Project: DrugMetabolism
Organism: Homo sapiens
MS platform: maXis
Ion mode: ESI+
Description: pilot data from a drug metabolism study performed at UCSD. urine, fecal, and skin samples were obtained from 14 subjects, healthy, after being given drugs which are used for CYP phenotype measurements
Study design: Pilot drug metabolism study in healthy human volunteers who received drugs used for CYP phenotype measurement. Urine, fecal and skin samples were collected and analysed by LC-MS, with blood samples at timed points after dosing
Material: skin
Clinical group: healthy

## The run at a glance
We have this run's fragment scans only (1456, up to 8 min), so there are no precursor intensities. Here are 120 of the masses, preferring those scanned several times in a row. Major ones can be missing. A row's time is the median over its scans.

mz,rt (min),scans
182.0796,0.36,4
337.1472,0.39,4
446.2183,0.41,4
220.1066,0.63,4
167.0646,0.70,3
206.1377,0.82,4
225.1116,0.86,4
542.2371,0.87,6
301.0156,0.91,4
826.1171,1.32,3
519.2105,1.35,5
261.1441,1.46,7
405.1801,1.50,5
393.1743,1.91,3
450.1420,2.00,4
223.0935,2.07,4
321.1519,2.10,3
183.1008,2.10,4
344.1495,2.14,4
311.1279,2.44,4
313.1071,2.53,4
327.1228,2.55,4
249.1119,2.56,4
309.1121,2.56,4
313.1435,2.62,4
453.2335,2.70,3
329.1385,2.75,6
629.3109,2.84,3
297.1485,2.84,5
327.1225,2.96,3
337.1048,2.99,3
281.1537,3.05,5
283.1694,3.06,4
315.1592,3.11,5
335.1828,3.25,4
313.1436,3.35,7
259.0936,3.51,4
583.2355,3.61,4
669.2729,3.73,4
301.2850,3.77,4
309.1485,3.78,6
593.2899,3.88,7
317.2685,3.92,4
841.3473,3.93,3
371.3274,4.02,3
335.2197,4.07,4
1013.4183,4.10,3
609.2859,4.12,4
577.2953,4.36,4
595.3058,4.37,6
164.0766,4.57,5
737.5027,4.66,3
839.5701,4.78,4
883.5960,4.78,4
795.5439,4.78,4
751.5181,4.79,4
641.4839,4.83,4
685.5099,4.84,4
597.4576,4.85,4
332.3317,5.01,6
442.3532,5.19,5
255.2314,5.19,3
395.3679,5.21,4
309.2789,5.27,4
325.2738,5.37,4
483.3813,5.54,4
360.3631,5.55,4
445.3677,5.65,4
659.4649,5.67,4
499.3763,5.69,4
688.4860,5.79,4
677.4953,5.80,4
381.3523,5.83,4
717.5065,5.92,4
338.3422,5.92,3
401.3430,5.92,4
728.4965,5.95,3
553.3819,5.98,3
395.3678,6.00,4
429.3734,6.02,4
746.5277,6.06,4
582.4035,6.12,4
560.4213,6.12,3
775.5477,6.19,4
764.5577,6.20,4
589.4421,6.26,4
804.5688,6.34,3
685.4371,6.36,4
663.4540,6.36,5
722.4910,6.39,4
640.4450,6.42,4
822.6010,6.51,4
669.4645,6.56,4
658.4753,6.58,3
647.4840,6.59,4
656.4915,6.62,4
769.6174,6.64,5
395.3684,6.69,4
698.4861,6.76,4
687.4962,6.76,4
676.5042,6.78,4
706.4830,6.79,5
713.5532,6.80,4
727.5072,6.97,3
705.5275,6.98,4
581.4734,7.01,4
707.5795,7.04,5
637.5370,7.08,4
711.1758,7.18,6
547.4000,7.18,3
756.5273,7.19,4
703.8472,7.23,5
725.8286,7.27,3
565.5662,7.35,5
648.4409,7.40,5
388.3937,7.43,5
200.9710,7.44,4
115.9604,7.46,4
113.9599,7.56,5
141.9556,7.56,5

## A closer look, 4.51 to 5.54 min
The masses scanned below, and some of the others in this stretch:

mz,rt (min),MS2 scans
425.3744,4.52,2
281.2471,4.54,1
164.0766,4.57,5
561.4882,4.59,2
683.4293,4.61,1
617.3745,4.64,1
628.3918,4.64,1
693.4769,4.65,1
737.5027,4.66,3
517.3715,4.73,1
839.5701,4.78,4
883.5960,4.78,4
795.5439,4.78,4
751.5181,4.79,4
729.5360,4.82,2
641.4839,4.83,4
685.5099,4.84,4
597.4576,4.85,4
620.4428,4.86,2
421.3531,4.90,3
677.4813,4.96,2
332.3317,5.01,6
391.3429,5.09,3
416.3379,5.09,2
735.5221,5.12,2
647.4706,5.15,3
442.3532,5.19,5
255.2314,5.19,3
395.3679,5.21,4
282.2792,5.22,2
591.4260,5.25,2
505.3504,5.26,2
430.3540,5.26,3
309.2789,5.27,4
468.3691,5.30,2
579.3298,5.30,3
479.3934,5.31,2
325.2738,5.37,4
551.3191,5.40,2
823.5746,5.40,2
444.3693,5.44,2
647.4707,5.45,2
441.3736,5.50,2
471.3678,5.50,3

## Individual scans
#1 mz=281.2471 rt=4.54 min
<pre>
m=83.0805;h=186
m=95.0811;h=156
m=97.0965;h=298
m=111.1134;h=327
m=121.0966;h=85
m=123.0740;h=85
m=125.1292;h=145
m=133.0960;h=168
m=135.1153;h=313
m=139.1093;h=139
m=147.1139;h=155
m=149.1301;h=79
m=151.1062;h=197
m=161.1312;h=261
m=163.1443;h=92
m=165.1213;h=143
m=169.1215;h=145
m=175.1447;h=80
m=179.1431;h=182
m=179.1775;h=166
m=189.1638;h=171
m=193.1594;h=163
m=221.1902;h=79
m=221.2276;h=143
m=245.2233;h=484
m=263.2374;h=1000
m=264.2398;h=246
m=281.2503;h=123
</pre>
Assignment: Composition C18H33O2+; not identified further. A better scan would help confirm this. Estimated probability 0.98.
Annotated peaks: 135.1153 C10H15+; 149.1301 C11H17+; 169.1215 C10H17O2+; 179.1431 C12H19O+; 179.1775 C13H23+; 193.1594 C13H21O+; 221.1902 C15H25O+; 221.2276 C16H29+; 245.2233 C18H29+; 263.2374 C18H31O+

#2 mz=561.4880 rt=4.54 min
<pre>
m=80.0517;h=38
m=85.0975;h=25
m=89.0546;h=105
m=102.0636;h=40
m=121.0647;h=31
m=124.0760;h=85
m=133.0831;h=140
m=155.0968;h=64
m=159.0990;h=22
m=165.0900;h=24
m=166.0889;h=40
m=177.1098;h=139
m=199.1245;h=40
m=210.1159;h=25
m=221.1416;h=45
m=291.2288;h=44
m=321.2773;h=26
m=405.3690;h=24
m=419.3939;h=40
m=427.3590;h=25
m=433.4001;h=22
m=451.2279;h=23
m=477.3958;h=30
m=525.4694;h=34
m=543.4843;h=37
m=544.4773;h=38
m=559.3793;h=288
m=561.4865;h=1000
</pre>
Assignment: Tentative composition C36H65O4+.

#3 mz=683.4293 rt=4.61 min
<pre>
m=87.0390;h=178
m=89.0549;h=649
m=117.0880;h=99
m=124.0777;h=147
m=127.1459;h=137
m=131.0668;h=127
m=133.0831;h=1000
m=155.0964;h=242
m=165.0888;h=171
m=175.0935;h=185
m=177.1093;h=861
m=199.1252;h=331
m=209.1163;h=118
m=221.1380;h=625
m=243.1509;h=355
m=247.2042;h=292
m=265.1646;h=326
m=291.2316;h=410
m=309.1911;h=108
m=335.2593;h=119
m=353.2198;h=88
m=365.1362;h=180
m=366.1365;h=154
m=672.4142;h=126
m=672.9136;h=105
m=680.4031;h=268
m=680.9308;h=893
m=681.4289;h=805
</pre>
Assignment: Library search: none. No confident formula. Fragments with one fitting formula: 127.1459 C9H19+.

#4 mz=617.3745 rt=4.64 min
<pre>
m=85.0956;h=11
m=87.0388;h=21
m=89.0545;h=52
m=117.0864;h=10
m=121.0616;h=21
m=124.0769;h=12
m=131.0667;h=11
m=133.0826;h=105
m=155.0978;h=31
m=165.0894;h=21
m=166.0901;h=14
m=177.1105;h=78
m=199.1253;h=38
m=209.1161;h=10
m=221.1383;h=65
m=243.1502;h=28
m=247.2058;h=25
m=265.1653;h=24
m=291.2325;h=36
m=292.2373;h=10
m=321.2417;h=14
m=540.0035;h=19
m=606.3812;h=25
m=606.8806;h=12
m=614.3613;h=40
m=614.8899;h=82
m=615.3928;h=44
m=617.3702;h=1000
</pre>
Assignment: Tentative composition C28H57O14+. A better scan would help confirm this.

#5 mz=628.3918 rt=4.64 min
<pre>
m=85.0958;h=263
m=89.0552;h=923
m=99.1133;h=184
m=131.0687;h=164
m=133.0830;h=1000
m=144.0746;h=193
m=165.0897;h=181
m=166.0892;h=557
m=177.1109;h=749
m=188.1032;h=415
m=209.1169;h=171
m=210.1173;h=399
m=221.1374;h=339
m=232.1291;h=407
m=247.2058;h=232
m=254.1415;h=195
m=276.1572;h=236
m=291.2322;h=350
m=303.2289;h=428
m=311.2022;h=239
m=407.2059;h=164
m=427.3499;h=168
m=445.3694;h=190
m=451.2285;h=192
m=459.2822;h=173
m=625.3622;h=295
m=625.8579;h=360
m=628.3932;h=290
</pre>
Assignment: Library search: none. No confident formula. Fragments with one fitting formula: 144.0746 C5H10N3O2+.

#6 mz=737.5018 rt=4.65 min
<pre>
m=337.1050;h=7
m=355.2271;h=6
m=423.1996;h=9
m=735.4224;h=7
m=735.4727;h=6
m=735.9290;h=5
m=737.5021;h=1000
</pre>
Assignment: Tentative composition C36H74NaO13+. A better scan would help confirm this.

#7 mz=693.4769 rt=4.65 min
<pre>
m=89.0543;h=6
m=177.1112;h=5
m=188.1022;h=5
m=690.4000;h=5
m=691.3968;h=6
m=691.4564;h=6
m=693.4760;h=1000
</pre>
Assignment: Tentative composition C34H70NaO12+. A better scan would help confirm this.

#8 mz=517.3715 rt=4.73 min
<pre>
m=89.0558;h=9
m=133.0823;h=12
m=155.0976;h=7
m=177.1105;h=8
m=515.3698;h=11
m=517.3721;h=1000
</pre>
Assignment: Tentative composition C26H54NaO8+. A better scan would help confirm this.

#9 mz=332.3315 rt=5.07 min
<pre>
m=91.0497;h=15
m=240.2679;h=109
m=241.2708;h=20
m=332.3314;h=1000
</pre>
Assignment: Benzyl-dimethyl-tetradecylammonium, CCCCCCCCCCCCCC[N+](C)(C)Cc1ccccc1 or a close isomer (C23H42N, [M]+). Estimated probability 0.97.
Annotated peaks: 240.2679 C16H34N+; 332.3314 C23H42N+ precursor

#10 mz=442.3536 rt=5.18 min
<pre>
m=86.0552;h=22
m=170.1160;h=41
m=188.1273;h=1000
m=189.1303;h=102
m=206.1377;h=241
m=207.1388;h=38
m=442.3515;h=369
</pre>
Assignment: C25H48NO5+; most likely C25H47NO5 as [M+H]+. No structure assigned. Estimated probability 0.97. Class: Fatty Acyls.
Annotated peaks: 170.1160 C9H16NO2+; 188.1273 C9H18NO3+; 206.1377 C9H20NO4+; 442.3515 C25H48NO5+ precursor

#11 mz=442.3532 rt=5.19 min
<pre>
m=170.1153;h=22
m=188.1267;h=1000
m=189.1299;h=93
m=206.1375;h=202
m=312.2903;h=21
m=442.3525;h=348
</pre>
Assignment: C25H48NO5+; most likely C25H47NO5 as [M+H]+. No structure assigned. Estimated probability 0.97. Class: Fatty Acyls.
Annotated peaks: 188.1267 C9H18NO3+; 206.1375 C9H20NO4+; 442.3525 C25H48NO5+ precursor

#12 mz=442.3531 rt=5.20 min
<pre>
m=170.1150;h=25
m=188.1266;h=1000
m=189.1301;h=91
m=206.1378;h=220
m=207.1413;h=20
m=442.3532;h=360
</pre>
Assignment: C25H48NO5+; most likely C25H47NO5 as [M+H]+. No structure assigned. Estimated probability 0.97. Class: Fatty Acyls.
Annotated peaks: 188.1266 C9H18NO3+; 206.1378 C9H20NO4+; 442.3532 C25H48NO5+ precursor

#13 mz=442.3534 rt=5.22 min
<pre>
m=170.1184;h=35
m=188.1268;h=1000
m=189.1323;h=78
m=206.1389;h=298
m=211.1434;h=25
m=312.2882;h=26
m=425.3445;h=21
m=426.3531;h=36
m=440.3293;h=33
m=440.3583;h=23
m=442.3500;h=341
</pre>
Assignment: C25H48NO5+; most likely C25H47NO5 as [M+H]+. No structure assigned. Estimated probability 0.95.
Annotated peaks: 188.1268 C9H18NO3+; 206.1389 C9H20NO4+; 442.3500 C25H48NO5+ precursor

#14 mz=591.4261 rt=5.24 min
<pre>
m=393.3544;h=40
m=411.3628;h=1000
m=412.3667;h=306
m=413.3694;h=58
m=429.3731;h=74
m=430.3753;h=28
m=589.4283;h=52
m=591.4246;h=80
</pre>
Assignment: C35H59O7+; most likely C35H58O7 as [M+H]+. No structure assigned. Estimated probability 0.95.
Ranked candidates for C35H58O7 [M+H]+: CCC(CCC(C)C1CCC2C3C(=O)C=C4CC(OC5OC(CO)C(O)C(O)C5O)CCC4(C)C3CCC12C)C(C)C, p=47%; not listed, p=53%
Annotated peaks: 411.3628 C29H47O+; 429.3731 C29H49O2+; 591.4246 C35H59O7+ precursor

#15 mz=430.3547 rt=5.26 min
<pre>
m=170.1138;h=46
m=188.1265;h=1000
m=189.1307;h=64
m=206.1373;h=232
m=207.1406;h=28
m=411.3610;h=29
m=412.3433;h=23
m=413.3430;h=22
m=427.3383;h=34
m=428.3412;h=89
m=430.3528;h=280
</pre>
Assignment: C24H48NO5+; most likely C24H47NO5 as [M+H]+. No structure assigned. Estimated probability 0.98. Class: Fatty Acyls.
Annotated peaks: 188.1265 C9H18NO3+; 206.1373 C9H20NO4+; 430.3528 C24H48NO5+ precursor

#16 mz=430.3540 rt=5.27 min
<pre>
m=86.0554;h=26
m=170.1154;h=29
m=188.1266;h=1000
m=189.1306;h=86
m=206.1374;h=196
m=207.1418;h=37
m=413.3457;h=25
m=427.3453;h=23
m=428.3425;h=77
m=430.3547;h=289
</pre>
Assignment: C24H48NO5+; most likely C24H47NO5 as [M+H]+. No structure assigned. Estimated probability 0.97.
Annotated peaks: 188.1266 C9H18NO3+; 206.1374 C9H20NO4+; 430.3547 C24H48NO5+ precursor

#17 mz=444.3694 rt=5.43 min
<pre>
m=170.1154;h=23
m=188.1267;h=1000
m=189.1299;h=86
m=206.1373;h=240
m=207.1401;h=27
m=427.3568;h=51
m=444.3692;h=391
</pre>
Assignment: C25H50NO5+; most likely C25H49NO5 as [M+H]+. No structure assigned. Estimated probability 0.99. Class: Fatty Acyls.
Ranked candidates for C25H49NO5 [M+H]+: CCCCCCCCCCCCCCCC(=O)OCCCNC(=O)C(O)C(C)(C)CO (in silico), p=21%; CCCCCCCCCCCCCCCC(=O)OCC(C)(C)C(O)C(=O)NCCCO, p=6%; not listed, p=73%
Annotated peaks: 188.1267 C9H18NO3+; 206.1373 C9H20NO4+; 444.3692 C25H50NO5+ precursor

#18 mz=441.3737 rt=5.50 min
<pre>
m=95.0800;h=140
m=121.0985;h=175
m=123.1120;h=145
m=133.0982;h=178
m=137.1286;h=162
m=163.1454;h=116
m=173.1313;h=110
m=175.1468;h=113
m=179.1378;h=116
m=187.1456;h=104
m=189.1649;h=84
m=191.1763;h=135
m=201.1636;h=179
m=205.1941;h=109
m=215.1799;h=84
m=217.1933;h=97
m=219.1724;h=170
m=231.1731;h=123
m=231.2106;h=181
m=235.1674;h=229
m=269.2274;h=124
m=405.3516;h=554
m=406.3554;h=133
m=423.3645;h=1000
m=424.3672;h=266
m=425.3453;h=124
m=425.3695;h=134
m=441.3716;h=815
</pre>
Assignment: C30H49O2+; most likely C30H48O2 as [M+H]+. No structure assigned. Estimated probability 0.95.
Annotated peaks: 173.1313 C13H17+; 175.1468 C13H19+; 187.1456 C14H19+; 189.1649 C14H21+; 201.1636 C15H21+; 205.1941 C15H25+; 215.1799 C16H23+; 217.1933 C16H25+; 219.1724 C15H23O+; 231.1731 C16H23O+; 231.2106 C17H27+; 235.1674 C15H23O2+; 269.2274 C20H29+; 405.3516 C30H45+; 423.3645 C30H47O+; 441.3716 C30H49O2+ precursor

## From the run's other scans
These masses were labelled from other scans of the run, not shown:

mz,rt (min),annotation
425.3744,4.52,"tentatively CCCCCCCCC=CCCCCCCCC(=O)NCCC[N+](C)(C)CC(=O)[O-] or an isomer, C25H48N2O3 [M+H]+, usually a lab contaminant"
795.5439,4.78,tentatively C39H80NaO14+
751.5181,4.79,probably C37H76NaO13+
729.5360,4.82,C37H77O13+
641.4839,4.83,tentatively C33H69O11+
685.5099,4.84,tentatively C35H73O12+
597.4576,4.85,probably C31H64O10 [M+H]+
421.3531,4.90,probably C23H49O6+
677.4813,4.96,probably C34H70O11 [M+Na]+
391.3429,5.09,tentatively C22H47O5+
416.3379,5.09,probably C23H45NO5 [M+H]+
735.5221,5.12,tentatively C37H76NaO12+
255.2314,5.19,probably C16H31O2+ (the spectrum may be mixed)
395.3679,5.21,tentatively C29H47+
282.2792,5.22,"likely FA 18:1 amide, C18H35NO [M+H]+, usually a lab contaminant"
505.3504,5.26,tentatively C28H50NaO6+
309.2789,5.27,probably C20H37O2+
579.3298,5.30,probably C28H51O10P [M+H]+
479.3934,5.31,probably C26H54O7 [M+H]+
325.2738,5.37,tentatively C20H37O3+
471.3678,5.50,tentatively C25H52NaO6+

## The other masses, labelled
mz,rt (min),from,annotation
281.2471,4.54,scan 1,probably C18H33O2+
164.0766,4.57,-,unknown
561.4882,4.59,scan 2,tentatively C36H65O4+
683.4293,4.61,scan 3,unknown
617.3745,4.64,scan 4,tentatively C28H57O14+
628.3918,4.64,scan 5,unknown
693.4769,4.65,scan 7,tentatively C34H70NaO12+
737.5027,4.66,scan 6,tentatively C36H74NaO13+
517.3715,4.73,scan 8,tentatively C26H54NaO8+
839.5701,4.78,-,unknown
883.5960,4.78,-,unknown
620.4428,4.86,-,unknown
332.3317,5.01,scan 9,"Benzyl-dimethyl-tetradecylammonium or an isomer, C23H42N [M]+, usually a lab contaminant"
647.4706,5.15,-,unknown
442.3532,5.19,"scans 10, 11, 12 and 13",probably C25H47NO5 [M+H]+
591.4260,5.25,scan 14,probably C35H58O7 [M+H]+
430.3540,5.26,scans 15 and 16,probably C24H47NO5 [M+H]+
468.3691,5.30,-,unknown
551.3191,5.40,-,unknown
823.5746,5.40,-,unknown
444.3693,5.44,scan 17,probably C25H49NO5 [M+H]+
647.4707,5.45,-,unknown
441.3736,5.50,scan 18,probably C30H48O2 [M+H]+